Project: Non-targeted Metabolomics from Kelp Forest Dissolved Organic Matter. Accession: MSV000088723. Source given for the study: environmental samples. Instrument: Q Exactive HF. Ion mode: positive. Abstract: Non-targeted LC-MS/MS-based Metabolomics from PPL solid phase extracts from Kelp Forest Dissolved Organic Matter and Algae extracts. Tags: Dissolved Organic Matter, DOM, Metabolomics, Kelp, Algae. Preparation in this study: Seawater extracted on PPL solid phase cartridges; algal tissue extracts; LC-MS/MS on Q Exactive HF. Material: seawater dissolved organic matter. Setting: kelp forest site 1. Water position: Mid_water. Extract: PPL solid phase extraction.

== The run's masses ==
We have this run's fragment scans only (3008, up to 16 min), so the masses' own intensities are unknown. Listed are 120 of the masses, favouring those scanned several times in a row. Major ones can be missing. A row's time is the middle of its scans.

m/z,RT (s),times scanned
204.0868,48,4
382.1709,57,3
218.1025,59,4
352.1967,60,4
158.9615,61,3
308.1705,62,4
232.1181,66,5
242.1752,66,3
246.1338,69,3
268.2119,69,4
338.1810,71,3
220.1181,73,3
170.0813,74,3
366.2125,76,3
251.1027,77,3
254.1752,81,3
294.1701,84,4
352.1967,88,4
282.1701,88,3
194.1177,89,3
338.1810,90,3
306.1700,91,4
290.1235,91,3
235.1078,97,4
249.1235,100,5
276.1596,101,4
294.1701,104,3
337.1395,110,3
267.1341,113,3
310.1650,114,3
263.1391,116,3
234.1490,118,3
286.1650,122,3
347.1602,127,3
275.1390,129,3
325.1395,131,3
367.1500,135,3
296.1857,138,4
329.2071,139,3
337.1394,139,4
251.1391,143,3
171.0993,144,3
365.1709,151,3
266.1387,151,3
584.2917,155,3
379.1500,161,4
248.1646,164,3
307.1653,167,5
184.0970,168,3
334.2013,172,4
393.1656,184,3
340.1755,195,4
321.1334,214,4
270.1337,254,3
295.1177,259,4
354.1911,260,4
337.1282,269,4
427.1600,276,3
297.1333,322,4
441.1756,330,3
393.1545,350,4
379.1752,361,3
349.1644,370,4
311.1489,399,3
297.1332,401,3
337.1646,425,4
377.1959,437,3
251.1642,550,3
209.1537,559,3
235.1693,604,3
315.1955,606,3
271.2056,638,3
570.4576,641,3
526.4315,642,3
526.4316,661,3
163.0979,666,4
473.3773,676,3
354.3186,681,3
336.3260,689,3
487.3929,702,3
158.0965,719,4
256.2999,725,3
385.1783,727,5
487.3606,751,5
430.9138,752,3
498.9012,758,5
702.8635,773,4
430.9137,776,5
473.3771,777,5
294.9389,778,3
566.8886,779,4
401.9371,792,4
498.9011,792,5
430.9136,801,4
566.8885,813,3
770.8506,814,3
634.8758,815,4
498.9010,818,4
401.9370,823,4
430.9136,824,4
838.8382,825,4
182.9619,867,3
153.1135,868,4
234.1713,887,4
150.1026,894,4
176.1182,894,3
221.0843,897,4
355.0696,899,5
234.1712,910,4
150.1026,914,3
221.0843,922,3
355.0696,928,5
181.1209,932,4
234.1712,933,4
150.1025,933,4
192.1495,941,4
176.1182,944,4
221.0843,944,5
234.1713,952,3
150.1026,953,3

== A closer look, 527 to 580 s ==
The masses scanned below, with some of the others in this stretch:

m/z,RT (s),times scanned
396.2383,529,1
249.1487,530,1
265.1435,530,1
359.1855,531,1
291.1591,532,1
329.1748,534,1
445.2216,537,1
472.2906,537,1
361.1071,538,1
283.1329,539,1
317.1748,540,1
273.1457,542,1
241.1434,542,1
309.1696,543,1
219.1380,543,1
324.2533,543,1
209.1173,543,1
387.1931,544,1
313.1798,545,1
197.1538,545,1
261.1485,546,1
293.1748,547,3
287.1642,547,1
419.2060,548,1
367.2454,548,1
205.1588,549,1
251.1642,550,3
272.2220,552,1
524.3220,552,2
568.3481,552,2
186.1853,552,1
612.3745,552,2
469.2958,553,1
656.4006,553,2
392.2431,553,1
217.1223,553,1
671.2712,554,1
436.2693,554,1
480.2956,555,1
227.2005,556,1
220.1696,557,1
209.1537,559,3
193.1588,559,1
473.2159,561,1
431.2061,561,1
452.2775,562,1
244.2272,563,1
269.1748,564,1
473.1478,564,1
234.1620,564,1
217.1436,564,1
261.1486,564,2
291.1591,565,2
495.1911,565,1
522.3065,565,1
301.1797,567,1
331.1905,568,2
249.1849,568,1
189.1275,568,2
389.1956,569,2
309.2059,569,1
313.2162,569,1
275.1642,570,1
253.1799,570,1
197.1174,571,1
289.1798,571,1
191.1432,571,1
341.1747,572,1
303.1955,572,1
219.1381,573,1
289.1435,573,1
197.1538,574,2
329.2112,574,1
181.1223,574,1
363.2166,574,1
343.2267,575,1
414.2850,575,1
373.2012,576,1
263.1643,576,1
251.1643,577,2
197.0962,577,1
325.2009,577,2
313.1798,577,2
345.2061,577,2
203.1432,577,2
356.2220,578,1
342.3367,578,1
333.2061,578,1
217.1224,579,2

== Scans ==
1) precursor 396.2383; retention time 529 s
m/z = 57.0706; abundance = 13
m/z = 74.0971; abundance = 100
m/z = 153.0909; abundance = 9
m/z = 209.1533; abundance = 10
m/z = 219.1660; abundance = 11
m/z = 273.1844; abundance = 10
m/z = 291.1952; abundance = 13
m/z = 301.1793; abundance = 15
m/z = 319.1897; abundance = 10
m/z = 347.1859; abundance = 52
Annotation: Composition C21H34NO6+; not identified further. Confidence 1.00.
Fragment ions: 57.0706 C4H9+; 153.0909 C9H13O2+; 209.1533 C13H21O2+; 291.1952 C18H27O3+; 347.1859 C20H27O5+

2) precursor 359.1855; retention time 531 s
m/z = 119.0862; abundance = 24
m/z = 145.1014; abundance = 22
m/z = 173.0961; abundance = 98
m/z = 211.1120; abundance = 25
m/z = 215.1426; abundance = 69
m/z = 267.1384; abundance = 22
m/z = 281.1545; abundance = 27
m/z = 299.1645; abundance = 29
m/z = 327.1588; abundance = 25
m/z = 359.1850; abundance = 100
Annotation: Composition C21H27O5+; not identified further. Confidence 1.00.
Fragment ions: 119.0862 C9H11+; 145.1014 C11H13+; 173.0961 C12H13O+; 211.1120 C15H15O+; 215.1426 C15H19O+; 267.1384 C18H19O2+ loss of C3H8O3; 281.1545 C19H21O2+ loss of C2H6O3; 299.1645 C19H23O3+ loss of C2H4O2; 327.1588 C20H23O4+ loss of CH4O; 359.1850 C21H27O5+ (precursor)

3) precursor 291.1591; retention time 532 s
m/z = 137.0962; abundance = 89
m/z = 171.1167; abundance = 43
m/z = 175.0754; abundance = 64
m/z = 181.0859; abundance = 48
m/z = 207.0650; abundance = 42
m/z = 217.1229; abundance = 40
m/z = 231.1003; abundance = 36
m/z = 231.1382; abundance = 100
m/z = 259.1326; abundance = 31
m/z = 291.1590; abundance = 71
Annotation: Composition C17H23O4+; not identified further. Confidence 1.00.
Fragment ions: 137.0962 C9H13O+; 171.1167 C13H15+; 175.0754 C11H11O2+; 181.0859 C10H13O3+; 207.0650 C11H11O4+ loss of C6H12; 217.1229 C14H17O2+ loss of C3H6O2; 231.1382 C15H19O2+ loss of C2H4O2; 259.1326 C16H19O3+ loss of CH4O; 291.1590 C17H23O4+ (precursor)

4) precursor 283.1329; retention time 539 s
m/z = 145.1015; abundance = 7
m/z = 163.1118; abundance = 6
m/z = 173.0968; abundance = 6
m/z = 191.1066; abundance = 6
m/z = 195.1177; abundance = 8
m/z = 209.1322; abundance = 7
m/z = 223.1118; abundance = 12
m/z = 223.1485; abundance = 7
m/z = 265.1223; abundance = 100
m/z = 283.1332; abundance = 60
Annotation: Composition C18H19O3+; not identified further. Confidence 1.00.
Fragment ions: 145.1015 C11H13+; 163.1118 C11H15O+; 173.0968 C12H13O+; 191.1066 C12H15O2+ loss of C6H4O; 195.1177 C15H15+ loss of C3H4O3; 209.1322 C16H17+ loss of C2H2O3; 223.1118 C16H15O+ loss of C2H4O2; 265.1223 C18H17O2+ loss of H2O; 283.1332 C18H19O3+ (precursor)

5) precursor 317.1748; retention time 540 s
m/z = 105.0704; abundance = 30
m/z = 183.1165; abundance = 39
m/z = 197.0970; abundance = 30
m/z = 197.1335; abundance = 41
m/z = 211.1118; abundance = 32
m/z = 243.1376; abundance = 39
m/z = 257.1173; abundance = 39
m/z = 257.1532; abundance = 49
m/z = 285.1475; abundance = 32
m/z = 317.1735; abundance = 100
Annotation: Composition C19H25O4+; not identified further. Confidence 1.00.
Fragment ions: 105.0704 C8H9+; 183.1165 C14H15+; 197.0970 C14H13O+; 197.1335 C15H17+; 211.1118 C15H15O+; 243.1376 C16H19O2+ loss of C3H6O2; 257.1173 C16H17O3+ loss of C3H8O; 257.1532 C17H21O2+ loss of C2H4O2; 317.1735 C19H25O4+ (precursor)

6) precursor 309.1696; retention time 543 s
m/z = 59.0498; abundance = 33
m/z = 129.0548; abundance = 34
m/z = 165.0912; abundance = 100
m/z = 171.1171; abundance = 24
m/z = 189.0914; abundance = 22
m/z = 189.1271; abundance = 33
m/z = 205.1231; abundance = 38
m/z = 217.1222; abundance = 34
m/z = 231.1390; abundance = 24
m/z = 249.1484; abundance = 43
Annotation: Ion C17H25O5+, likely [M+H]+ of C17H24O5; structure open. Confidence 0.85.
Fragment ions: 59.0498 C3H7O+; 129.0548 C6H9O3+; 165.0912 C10H13O2+; 171.1171 C13H15+; 189.0914 C12H13O2+; 189.1271 C13H17O+; 205.1231 C13H17O2+; 217.1222 C14H17O2+ loss of C3H8O3; 231.1390 C15H19O2+ loss of C2H6O3; 249.1484 C15H21O3+ loss of C2H4O2

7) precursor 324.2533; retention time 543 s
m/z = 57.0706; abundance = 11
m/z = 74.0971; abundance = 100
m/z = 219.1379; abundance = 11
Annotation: Composition C19H34NO3+; not identified further. Confidence 0.98.
Fragment ions: 57.0706 C4H9+; 74.0971 C4H12N+

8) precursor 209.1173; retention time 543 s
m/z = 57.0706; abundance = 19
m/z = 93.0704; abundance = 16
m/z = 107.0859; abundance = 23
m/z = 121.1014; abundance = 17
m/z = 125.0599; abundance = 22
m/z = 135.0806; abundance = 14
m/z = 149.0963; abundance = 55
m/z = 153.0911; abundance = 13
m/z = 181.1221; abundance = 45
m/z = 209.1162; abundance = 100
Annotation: Composition C12H17O3+; not identified further. Confidence 0.99.
Fragment ions: 57.0706 C4H9+; 93.0704 C7H9+; 107.0859 C8H11+; 121.1014 C9H13+ loss of C3H4O3; 125.0599 C7H9O2+ loss of C5H8O; 135.0806 C9H11O+ loss of C3H6O2; 149.0963 C10H13O+ loss of C2H4O2; 153.0911 C9H13O2+ loss of C3H4O; 181.1221 C11H17O2+ loss of CO; 209.1162 C12H17O3+ (precursor)

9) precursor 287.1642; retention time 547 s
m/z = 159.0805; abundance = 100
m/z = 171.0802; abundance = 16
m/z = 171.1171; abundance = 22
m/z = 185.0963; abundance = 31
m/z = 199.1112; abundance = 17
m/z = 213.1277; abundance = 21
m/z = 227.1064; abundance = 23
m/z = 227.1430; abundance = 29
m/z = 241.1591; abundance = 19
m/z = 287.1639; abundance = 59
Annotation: Composition C18H23O3+; not identified further. Confidence 1.00.
Fragment ions: 159.0805 C11H11O+; 171.0802 C12H11O+; 171.1171 C13H15+; 185.0963 C13H13O+; 199.1112 C14H15O+ loss of C4H8O2; 213.1277 C15H17O+ loss of C3H6O2; 227.1064 C15H15O2+ loss of C3H8O; 227.1430 C16H19O+ loss of C2H4O2; 241.1591 C17H21O+ loss of CH2O2; 287.1639 C18H23O3+ (precursor)

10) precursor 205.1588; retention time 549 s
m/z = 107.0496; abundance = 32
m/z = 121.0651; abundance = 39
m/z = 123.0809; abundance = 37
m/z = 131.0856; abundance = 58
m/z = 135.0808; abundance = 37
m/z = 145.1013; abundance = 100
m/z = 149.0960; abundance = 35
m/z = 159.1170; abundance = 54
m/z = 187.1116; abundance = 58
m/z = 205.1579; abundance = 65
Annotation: Composition C14H21O+; not identified further. Confidence 1.00.
Fragment ions: 107.0496 C7H7O+ loss of C7H14; 121.0651 C8H9O+ loss of C6H12; 123.0809 C8H11O+ loss of C6H10; 131.0856 C10H11+ loss of C4H10O; 135.0808 C9H11O+ loss of C5H10; 145.1013 C11H13+ loss of C3H8O; 149.0960 C10H13O+ loss of C4H8; 159.1170 C12H15+ loss of C2H6O; 205.1579 C14H21O+ (precursor)

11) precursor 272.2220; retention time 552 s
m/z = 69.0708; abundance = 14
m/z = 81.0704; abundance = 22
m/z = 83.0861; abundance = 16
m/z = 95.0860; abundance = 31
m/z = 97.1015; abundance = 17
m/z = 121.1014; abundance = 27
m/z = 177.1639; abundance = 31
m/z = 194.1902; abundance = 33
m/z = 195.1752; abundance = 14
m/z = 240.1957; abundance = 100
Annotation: Ion C15H30NO3+, likely [M+H]+ of C15H29NO3; structure open. Confidence 0.96.
Fragment ions: 69.0708 C5H9+; 81.0704 C6H9+; 83.0861 C6H11+; 95.0860 C7H11+; 97.1015 C7H13+; 121.1014 C9H13+; 177.1639 C13H21+; 194.1902 C13H24N+ loss of C2H6O3; 195.1752 C13H23O+ loss of C2H7NO2; 240.1957 C14H26NO2+ loss of CH4O

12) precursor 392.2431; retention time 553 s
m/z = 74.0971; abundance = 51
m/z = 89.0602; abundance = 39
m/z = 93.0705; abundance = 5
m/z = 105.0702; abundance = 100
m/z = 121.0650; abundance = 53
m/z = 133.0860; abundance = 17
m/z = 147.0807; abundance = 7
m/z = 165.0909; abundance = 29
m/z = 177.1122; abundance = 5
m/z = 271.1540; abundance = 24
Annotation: Composition C22H34NO5+; not identified further. Confidence 1.00.
Fragment ions: 93.0705 C7H9+; 105.0702 C8H9+; 121.0650 C8H9O+; 147.0807 C10H11O+; 165.0909 C10H13O2+; 271.1540 C14H23O5+

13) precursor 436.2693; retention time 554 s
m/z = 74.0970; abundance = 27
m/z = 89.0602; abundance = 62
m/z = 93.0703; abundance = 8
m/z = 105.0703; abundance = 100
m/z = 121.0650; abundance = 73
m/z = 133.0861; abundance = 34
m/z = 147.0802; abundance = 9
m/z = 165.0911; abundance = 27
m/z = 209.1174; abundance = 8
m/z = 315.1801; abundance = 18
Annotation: Composition C24H38NO6+; not identified further. Confidence 0.99.
Fragment ions: 93.0703 C7H9+; 105.0703 C8H9+; 121.0650 C8H9O+; 147.0802 C10H11O+; 165.0911 C10H13O2+; 209.1174 C12H17O3+; 315.1801 C16H27O6+

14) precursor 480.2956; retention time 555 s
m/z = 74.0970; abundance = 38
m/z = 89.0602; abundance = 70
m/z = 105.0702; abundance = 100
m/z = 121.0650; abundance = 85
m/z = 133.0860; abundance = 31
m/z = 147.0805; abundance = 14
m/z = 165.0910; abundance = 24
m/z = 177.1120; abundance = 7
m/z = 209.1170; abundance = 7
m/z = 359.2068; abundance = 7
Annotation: Composition C26H42NO7+; not identified further. Confidence 0.93.
Fragment ions: 105.0702 C8H9+; 121.0650 C8H9O+; 147.0805 C10H11O+; 165.0910 C10H13O2+; 209.1170 C12H17O3+; 359.2068 C18H31O7+

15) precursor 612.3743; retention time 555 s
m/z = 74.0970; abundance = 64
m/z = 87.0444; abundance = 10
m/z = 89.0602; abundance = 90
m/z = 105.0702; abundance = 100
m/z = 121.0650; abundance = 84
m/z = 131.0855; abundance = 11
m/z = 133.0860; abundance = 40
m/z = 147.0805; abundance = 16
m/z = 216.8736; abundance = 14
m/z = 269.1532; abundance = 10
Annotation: Composition C32H54NO10+; not identified further. Confidence 0.90.
Fragment ions: 87.0444 C4H7O2+; 89.0602 C4H9O2+; 105.0702 C8H9+; 121.0650 C8H9O+; 131.0855 C10H11+; 133.0860 C6H13O3+; 147.0805 C10H11O+; 269.1532 C18H21O2+

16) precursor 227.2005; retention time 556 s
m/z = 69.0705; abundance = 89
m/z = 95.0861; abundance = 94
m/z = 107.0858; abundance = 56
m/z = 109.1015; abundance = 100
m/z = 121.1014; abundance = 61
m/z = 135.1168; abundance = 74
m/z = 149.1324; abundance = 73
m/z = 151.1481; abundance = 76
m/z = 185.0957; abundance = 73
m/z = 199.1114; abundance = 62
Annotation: Composition C14H27O2+; not identified further. Confidence 0.99.
Fragment ions: 69.0705 C5H9+; 95.0861 C7H11+; 107.0858 C8H11+; 109.1015 C8H13+; 121.1014 C9H13+; 149.1324 C11H17+; 151.1481 C11H19+ loss of C3H8O2

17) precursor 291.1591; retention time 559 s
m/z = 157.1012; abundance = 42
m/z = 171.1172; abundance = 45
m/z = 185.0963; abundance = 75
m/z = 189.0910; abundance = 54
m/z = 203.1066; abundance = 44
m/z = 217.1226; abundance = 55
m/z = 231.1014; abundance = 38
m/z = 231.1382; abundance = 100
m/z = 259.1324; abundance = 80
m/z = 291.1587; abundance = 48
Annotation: Composition C17H23O4+; not identified further. Confidence 1.00.
Fragment ions: 157.1012 C12H13+; 171.1172 C13H15+; 185.0963 C13H13O+; 189.0910 C12H13O2+; 203.1066 C13H15O2+ loss of C4H8O2; 217.1226 C14H17O2+ loss of C3H6O2; 231.1014 C14H15O3+ loss of C3H8O; 231.1382 C15H19O2+ loss of C2H4O2; 259.1324 C16H19O3+ loss of CH4O; 291.1587 C17H23O4+ (precursor)

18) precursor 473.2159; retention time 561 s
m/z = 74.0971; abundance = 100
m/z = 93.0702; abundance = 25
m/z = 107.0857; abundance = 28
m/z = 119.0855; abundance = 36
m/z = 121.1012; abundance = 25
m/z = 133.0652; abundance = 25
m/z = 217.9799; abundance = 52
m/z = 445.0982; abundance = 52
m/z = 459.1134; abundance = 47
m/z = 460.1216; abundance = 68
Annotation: By mass alone: 121.1012 C9H13+, 119.0855 C9H11+, 107.0857 C8H11+, 93.0702 C7H9+. Formula: undetermined. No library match.

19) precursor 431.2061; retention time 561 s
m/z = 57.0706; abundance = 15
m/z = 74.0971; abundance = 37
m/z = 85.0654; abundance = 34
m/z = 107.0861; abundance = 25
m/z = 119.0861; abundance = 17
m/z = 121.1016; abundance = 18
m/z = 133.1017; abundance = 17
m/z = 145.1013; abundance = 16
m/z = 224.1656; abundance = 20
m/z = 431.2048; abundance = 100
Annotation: Tentative composition C24H31O7+. A better scan would help confirm this. Confidence 0.72.
Fragment ions: 57.0706 C4H9+; 85.0654 C5H9O+; 107.0861 C8H11+; 119.0861 C9H11+; 121.1016 C9H13+; 133.1017 C10H13+; 145.1013 C11H13+; 431.2048 C24H31O7+ (precursor)

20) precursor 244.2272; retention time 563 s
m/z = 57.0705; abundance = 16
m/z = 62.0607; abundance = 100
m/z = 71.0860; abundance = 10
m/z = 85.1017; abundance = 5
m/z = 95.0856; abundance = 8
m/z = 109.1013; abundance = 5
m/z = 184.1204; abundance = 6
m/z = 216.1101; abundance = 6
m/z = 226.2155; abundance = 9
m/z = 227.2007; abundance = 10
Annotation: Level 3: NAE 12:0 | C14H29NO2 | [M+H]+.
Fragment ions: 57.0705 C4H9+; 62.0607 C2H8NO+; 71.0860 C5H11+; 85.1017 C6H13+; 95.0856 C7H11+; 109.1013 C8H13+; 227.2007 C14H27O2+ loss of NH3

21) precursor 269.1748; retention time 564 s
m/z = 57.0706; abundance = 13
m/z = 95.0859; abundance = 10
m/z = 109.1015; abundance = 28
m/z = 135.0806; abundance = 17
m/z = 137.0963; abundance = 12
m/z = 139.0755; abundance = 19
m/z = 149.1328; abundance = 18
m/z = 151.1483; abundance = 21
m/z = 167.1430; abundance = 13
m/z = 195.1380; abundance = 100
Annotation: Ion C15H25O4+, likely [M+H]+ of C15H24O4; structure open. Confidence 0.90.
Fragment ions: 57.0706 C4H9+; 95.0859 C7H11+; 109.1015 C8H13+; 135.0806 C9H11O+; 137.0963 C9H13O+; 139.0755 C8H11O2+; 149.1328 C11H17+; 151.1483 C11H19+; 167.1430 C11H19O+; 195.1380 C12H19O2+ loss of C3H6O2

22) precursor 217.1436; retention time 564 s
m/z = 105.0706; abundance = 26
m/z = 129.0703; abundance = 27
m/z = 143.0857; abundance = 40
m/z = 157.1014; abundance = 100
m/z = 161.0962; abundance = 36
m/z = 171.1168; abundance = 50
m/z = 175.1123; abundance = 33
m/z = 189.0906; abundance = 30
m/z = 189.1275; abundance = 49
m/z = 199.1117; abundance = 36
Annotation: Composition C11H21O4+; not identified further. This ion alone may not settle the call.

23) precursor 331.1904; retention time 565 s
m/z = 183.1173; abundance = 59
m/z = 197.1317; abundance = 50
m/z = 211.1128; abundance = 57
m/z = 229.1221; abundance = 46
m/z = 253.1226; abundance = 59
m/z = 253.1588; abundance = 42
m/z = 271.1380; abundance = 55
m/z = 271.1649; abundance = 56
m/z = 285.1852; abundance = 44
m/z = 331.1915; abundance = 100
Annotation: Composition C20H27O4+; not identified further. Confidence 1.00.
Fragment ions: 183.1173 C14H15+; 211.1128 C15H15O+; 229.1221 C15H17O2+; 253.1226 C17H17O2+; 253.1588 C18H21O+ loss of C2H6O3; 285.1852 C19H25O2+ loss of CH2O2; 331.1915 C20H27O4+ (precursor)

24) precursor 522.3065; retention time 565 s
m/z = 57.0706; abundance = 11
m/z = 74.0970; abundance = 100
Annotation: Tentative composition C28H44NO8+. Confidence 0.53.
Fragment ions: 57.0706 C4H9+; 74.0970 C4H12N+

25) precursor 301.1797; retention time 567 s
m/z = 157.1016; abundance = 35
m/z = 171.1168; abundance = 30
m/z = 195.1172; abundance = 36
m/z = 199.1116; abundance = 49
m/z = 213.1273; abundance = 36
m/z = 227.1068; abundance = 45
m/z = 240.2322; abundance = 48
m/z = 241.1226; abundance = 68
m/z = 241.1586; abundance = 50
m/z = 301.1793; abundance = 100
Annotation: Composition C19H25O3+; not identified further. Confidence 1.00.
Fragment ions: 157.1016 C12H13+; 171.1168 C13H15+; 195.1172 C15H15+; 199.1116 C14H15O+; 213.1273 C15H17O+ loss of C4H8O2; 227.1068 C15H15O2+ loss of C4H10O; 241.1226 C16H17O2+ loss of C3H8O; 241.1586 C17H21O+ loss of C2H4O2; 301.1793 C19H25O3+ (precursor)

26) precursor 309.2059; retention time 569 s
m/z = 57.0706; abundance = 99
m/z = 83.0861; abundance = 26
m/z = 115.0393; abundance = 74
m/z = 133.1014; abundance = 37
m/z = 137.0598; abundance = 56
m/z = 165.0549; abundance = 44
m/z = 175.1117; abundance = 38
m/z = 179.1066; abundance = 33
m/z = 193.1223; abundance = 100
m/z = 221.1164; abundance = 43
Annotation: Composition C18H29O4+; not identified further. Confidence 1.00.
Fragment ions: 57.0706 C4H9+; 83.0861 C6H11+; 115.0393 C5H7O3+; 133.1014 C10H13+; 137.0598 C8H9O2+; 165.0549 C9H9O3+; 175.1117 C12H15O+; 179.1066 C11H15O2+; 193.1223 C12H17O2+

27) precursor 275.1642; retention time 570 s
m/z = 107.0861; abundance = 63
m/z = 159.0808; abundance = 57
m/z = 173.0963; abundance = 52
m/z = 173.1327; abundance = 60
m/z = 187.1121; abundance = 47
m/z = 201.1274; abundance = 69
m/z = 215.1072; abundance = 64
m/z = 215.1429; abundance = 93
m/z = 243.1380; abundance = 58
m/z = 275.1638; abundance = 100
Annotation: Composition C17H23O3+; not identified further. Confidence 1.00.
Fragment ions: 107.0861 C8H11+; 159.0808 C11H11O+; 173.0963 C12H13O+; 173.1327 C13H17+; 187.1121 C13H15O+ loss of C4H8O2; 201.1274 C14H17O+ loss of C3H6O2; 215.1072 C14H15O2+ loss of C3H8O; 215.1429 C15H19O+ loss of C2H4O2; 243.1380 C16H19O2+ loss of CH4O; 275.1638 C17H23O3+ (precursor)

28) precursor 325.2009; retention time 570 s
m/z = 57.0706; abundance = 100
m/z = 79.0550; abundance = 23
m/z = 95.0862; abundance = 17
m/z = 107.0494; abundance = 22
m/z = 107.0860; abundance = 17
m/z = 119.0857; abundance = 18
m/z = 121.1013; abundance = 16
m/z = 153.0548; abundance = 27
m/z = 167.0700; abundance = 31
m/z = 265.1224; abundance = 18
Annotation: Composition C18H29O5+; not identified further. Confidence 0.96.
Fragment ions: 57.0706 C4H9+; 79.0550 C6H7+; 95.0862 C7H11+; 107.0494 C7H7O+; 107.0860 C8H11+; 119.0857 C9H11+; 121.1013 C9H13+; 153.0548 C8H9O3+; 167.0700 C9H11O3+

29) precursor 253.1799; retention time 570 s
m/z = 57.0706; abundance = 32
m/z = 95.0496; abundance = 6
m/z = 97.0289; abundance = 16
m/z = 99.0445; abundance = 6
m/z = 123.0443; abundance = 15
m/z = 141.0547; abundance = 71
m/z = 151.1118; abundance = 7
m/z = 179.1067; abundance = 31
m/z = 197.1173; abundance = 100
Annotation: Ion C15H25O3+, likely [M+H]+ of C15H24O3; structure open. Confidence 0.95.
Candidates for C15H24O3 [M+H]+, with the chance of each: 7% 5,7-ditert-butyl-8-oxabicyclo[3.2.1]octane-3,6-dione, CC(C)(C)C1C(=O)C2(C(C)(C)C)CC(=O)CC1O2; 4% CC(C)(C)CC(=O)C=CC=CC(=O)OC(C)(C)C (in silico); 89% not listed
Fragment ions: 57.0706 C4H9+; 95.0496 C6H7O+; 97.0289 C5H5O2+; 99.0445 C5H7O2+; 123.0443 C7H7O2+; 141.0547 C7H9O3+; 151.1118 C10H15O+; 179.1067 C11H15O2+ loss of C4H10O; 197.1173 C11H17O3+ loss of C4H8

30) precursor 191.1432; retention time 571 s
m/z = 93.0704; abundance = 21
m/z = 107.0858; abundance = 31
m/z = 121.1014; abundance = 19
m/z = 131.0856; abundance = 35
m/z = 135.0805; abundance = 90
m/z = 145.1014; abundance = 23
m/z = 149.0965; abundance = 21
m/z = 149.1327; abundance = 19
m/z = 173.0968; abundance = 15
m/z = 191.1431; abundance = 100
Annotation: Composition C13H19O+; not identified further. Confidence 1.00.
Fragment ions: 93.0704 C7H9+ loss of C6H10O; 107.0858 C8H11+ loss of C5H8O; 121.1014 C9H13+ loss of C4H6O; 131.0856 C10H11+ loss of C3H8O; 135.0805 C9H11O+ loss of C4H8; 145.1014 C11H13+ loss of C2H6O; 149.0965 C10H13O+ loss of C3H6; 149.1327 C11H17+ loss of C2H2O; 191.1431 C13H19O+ (precursor)

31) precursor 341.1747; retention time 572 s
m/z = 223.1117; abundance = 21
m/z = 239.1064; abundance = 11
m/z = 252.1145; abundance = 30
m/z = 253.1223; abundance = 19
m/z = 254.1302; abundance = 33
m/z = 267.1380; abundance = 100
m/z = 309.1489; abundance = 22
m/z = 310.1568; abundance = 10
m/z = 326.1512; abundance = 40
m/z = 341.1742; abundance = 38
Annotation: Composition C21H25O4+; not identified further. Confidence 0.99.
Fragment ions: 223.1117 C16H15O+; 239.1064 C16H15O2+; 252.1145 C17H16O2+•; 253.1223 C17H17O2+ loss of C4H8O2; 254.1302 C17H18O2+•; 267.1380 C18H19O2+ loss of C3H6O2; 309.1489 C20H21O3+ loss of CH4O; 310.1568 C20H22O3+•; 326.1512 C20H22O4+•; 341.1742 C21H25O4+ (precursor)

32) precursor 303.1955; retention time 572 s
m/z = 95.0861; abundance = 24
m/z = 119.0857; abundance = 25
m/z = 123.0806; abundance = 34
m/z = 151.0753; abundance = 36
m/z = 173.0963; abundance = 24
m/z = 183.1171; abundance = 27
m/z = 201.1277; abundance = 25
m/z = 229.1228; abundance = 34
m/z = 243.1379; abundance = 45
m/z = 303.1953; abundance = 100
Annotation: Composition C19H27O3+; not identified further. Confidence 1.00.
Fragment ions: 95.0861 C7H11+; 119.0857 C9H11+; 123.0806 C8H11O+; 151.0753 C9H11O2+; 173.0963 C12H13O+; 183.1171 C14H15+; 201.1277 C14H17O+; 229.1228 C15H17O2+ loss of C4H10O; 243.1379 C16H19O2+ loss of C3H8O; 303.1953 C19H27O3+ (precursor)

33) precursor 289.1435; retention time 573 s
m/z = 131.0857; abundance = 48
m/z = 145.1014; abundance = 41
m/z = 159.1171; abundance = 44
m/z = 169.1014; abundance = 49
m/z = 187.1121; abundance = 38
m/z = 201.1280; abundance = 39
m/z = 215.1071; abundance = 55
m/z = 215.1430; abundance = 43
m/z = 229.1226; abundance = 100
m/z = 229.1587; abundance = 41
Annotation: Composition C17H21O4+; not identified further. Confidence 0.99.
Fragment ions: 131.0857 C10H11+; 145.1014 C11H13+; 159.1171 C12H15+; 169.1014 C13H13+; 187.1121 C13H15O+; 201.1280 C14H17O+ loss of C3H4O3; 215.1071 C14H15O2+ loss of C3H6O2; 215.1430 C15H19O+ loss of C2H2O3; 229.1226 C15H17O2+ loss of C2H4O2

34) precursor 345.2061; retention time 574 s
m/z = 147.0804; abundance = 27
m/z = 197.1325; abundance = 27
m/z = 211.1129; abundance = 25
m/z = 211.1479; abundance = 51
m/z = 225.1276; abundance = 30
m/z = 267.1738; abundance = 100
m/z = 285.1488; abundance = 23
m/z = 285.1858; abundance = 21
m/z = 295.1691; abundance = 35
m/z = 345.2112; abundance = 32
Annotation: Composition C21H29O4+; not identified further. Confidence 1.00.
Fragment ions: 147.0804 C10H11O+; 197.1325 C15H17+; 211.1129 C15H15O+; 211.1479 C16H19+; 225.1276 C16H17O+; 285.1488 C18H21O3+ loss of C3H8O; 285.1858 C19H25O2+ loss of C2H4O2; 295.1691 C20H23O2+

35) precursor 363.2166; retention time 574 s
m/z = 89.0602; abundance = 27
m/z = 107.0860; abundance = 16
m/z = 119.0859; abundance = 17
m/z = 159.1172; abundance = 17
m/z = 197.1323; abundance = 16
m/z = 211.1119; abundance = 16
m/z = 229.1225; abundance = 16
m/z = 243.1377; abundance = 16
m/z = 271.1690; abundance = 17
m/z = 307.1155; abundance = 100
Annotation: Tentative composition C21H31O5+. Confidence 0.81.
Fragment ions: 107.0860 C8H11+; 119.0859 C9H11+; 159.1172 C12H15+; 197.1323 C15H17+; 229.1225 C15H17O2+; 243.1377 C16H19O2+; 271.1690 C18H23O2+ loss of C3H8O3

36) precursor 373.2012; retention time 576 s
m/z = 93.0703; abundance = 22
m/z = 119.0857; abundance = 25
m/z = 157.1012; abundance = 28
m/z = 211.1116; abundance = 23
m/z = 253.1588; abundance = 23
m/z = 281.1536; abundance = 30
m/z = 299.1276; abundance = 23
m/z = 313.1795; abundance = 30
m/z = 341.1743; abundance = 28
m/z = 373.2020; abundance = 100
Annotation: Composition C22H29O5+; not identified further. Confidence 1.00.
Fragment ions: 93.0703 C7H9+; 119.0857 C9H11+; 157.1012 C12H13+; 211.1116 C15H15O+; 253.1588 C18H21O+; 281.1536 C19H21O2+ loss of C3H8O3; 299.1276 C18H19O4+ loss of C4H10O; 313.1795 C20H25O3+ loss of C2H4O2; 373.2020 C22H29O5+ (precursor)

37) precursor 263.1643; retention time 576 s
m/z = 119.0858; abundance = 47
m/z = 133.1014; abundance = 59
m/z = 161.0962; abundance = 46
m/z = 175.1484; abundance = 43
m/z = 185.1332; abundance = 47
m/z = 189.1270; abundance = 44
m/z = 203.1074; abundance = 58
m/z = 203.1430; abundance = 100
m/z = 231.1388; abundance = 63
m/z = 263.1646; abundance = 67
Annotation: Level 3: related to the [M+H]+ ion of Damsin, C=C1C(=O)OC2C1CCC(C)C1CCC(=O)C12C, with +CH2 (+14.0157 Da). So [M+H]+ of C16H22O3. Probably one more CH2 (methylated form or homolog); the site is not known. The scaffold is a hypothesis.
Fragment ions: 119.0858 C9H11+; 133.1014 C10H13+; 161.0962 C11H13O+; 175.1484 C13H19+ loss of C3H4O3; 185.1332 C14H17+ loss of C2H6O3; 189.1270 C13H17O+ loss of C3H6O2; 203.1074 C13H15O2+ loss of C3H8O; 203.1430 C14H19O+ loss of C2H4O2; 231.1388 C15H19O2+ loss of CH4O; 263.1646 C16H23O3+ (precursor)

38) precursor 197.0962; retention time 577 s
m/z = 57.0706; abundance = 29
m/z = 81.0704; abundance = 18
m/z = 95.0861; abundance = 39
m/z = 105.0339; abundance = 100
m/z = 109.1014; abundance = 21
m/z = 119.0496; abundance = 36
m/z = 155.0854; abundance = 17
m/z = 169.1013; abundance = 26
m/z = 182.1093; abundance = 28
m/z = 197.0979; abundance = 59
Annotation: Composition C14H13O+; not identified further. Confidence 1.00.
Fragment ions: 81.0704 C6H9+; 105.0339 C7H5O+ loss of C7H8; 119.0496 C8H7O+ loss of C6H6; 155.0854 C12H11+ loss of C2H2O; 169.1013 C13H13+ loss of CO; 197.0979 C14H13O+ (precursor)

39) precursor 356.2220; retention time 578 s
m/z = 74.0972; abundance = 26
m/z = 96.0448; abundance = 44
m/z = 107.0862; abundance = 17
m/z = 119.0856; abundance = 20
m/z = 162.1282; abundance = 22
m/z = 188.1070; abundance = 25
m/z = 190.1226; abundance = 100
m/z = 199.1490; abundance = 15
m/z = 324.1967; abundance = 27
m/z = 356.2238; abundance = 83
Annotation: Composition C22H30NO3+; not identified further. Confidence 1.00.
Fragment ions: 74.0972 C4H12N+; 96.0448 C5H6NO+; 107.0862 C8H11+; 119.0856 C9H11+; 162.1282 C11H16N+; 188.1070 C12H14NO+; 190.1226 C12H16NO+; 199.1490 C15H19+; 324.1967 C21H26NO2+ loss of CH4O; 356.2238 C22H30NO3+ (precursor)

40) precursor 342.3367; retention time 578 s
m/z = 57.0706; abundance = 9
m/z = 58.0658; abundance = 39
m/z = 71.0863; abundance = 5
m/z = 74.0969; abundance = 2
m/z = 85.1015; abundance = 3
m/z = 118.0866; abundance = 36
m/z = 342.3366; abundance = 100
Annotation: Ion C21H44NO2+, likely [M]+ of C21H44NO2; structure open. Confidence 0.74.
Fragment ions: 57.0706 C4H9+; 58.0658 C3H8N+; 71.0863 C5H11+; 74.0969 C4H12N+; 85.1015 C6H13+; 118.0866 C5H12NO2+; 342.3366 C21H44NO2+ (precursor)

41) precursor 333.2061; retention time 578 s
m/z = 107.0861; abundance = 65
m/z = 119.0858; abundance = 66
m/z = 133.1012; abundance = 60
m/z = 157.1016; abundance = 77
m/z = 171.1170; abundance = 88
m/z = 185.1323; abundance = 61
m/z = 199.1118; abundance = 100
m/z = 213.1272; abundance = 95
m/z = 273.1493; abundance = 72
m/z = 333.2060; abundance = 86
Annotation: Ion C20H29O4+, likely [M+H]+ of C20H28O4; structure open. Confidence 0.83.
Fragment ions: 107.0861 C8H11+; 119.0858 C9H11+; 133.1012 C10H13+; 157.1016 C12H13+; 171.1170 C13H15+; 185.1323 C14H17+; 199.1118 C14H15O+; 213.1272 C15H17O+; 273.1493 C17H21O3+ loss of C3H8O; 333.2060 C20H29O4+ (precursor)

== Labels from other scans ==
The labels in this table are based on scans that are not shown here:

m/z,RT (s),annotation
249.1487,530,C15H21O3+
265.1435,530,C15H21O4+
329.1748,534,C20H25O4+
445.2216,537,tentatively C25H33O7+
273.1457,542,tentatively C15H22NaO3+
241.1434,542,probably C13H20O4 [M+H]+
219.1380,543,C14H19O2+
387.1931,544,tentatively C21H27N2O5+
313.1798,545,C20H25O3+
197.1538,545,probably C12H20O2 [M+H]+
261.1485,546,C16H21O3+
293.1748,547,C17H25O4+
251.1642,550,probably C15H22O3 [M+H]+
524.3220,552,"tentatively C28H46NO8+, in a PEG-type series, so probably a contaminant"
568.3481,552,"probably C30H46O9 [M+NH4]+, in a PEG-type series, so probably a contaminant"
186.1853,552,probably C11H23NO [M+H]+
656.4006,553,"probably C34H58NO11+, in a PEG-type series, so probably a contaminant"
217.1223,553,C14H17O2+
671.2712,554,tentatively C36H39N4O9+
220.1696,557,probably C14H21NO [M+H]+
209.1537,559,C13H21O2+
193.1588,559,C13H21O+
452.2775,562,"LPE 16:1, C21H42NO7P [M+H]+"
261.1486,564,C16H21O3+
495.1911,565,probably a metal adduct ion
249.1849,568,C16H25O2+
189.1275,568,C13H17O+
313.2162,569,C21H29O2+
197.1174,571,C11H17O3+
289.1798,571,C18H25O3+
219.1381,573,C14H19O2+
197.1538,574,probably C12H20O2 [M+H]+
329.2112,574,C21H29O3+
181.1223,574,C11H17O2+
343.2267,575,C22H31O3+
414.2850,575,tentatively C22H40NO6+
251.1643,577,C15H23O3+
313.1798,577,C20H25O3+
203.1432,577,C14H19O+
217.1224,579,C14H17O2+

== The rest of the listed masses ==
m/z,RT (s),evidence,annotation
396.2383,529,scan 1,C21H34NO6+
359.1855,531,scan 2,C21H27O5+
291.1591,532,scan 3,C17H23O4+
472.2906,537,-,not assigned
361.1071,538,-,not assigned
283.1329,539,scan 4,C18H19O3+
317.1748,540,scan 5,C19H25O4+
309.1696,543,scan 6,probably C17H24O5 [M+H]+
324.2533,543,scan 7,C19H34NO3+
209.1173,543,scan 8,C12H17O3+
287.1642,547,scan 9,C18H23O3+
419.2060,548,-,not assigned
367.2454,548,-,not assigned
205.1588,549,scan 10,C14H21O+
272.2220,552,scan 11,probably C15H29NO3 [M+H]+
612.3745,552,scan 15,"C32H54NO10+, in a PEG-type series, so probably a contaminant"
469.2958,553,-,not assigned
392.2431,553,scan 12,"C22H34NO5+, in a PEG-type series, so probably a contaminant"
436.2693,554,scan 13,"C24H38NO6+, in a PEG-type series, so probably a contaminant"
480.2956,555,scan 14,"C26H42NO7+, in a PEG-type series, so probably a contaminant"
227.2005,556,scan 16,C14H27O2+
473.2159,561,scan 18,not assigned
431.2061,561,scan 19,tentatively C24H31O7+
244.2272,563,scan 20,"NAE 12:0, C14H29NO2 [M+H]+"
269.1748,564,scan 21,probably C15H24O4 [M+H]+
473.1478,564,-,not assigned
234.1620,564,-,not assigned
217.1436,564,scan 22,probably C11H21O4+
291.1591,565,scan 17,C17H23O4+
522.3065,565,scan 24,tentatively C28H44NO8+
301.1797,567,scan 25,C19H25O3+
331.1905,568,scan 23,C20H27O4+
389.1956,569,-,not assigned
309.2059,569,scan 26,C18H29O4+
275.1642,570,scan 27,C17H23O3+
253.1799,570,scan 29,probably C15H24O3 [M+H]+
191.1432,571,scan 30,C13H19O+
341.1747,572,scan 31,C21H25O4+
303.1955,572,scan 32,C19H27O3+
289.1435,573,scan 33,C17H21O4+
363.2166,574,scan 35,tentatively C21H31O5+
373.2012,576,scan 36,C22H29O5+
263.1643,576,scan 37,probably C16H22O3 [M+H]+
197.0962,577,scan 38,C14H13O+
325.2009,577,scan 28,C18H29O5+
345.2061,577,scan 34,C21H29O4+
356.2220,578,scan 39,C22H30NO3+
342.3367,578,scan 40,probably C21H44NO2 [M]+
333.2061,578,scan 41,probably C20H28O4 [M+H]+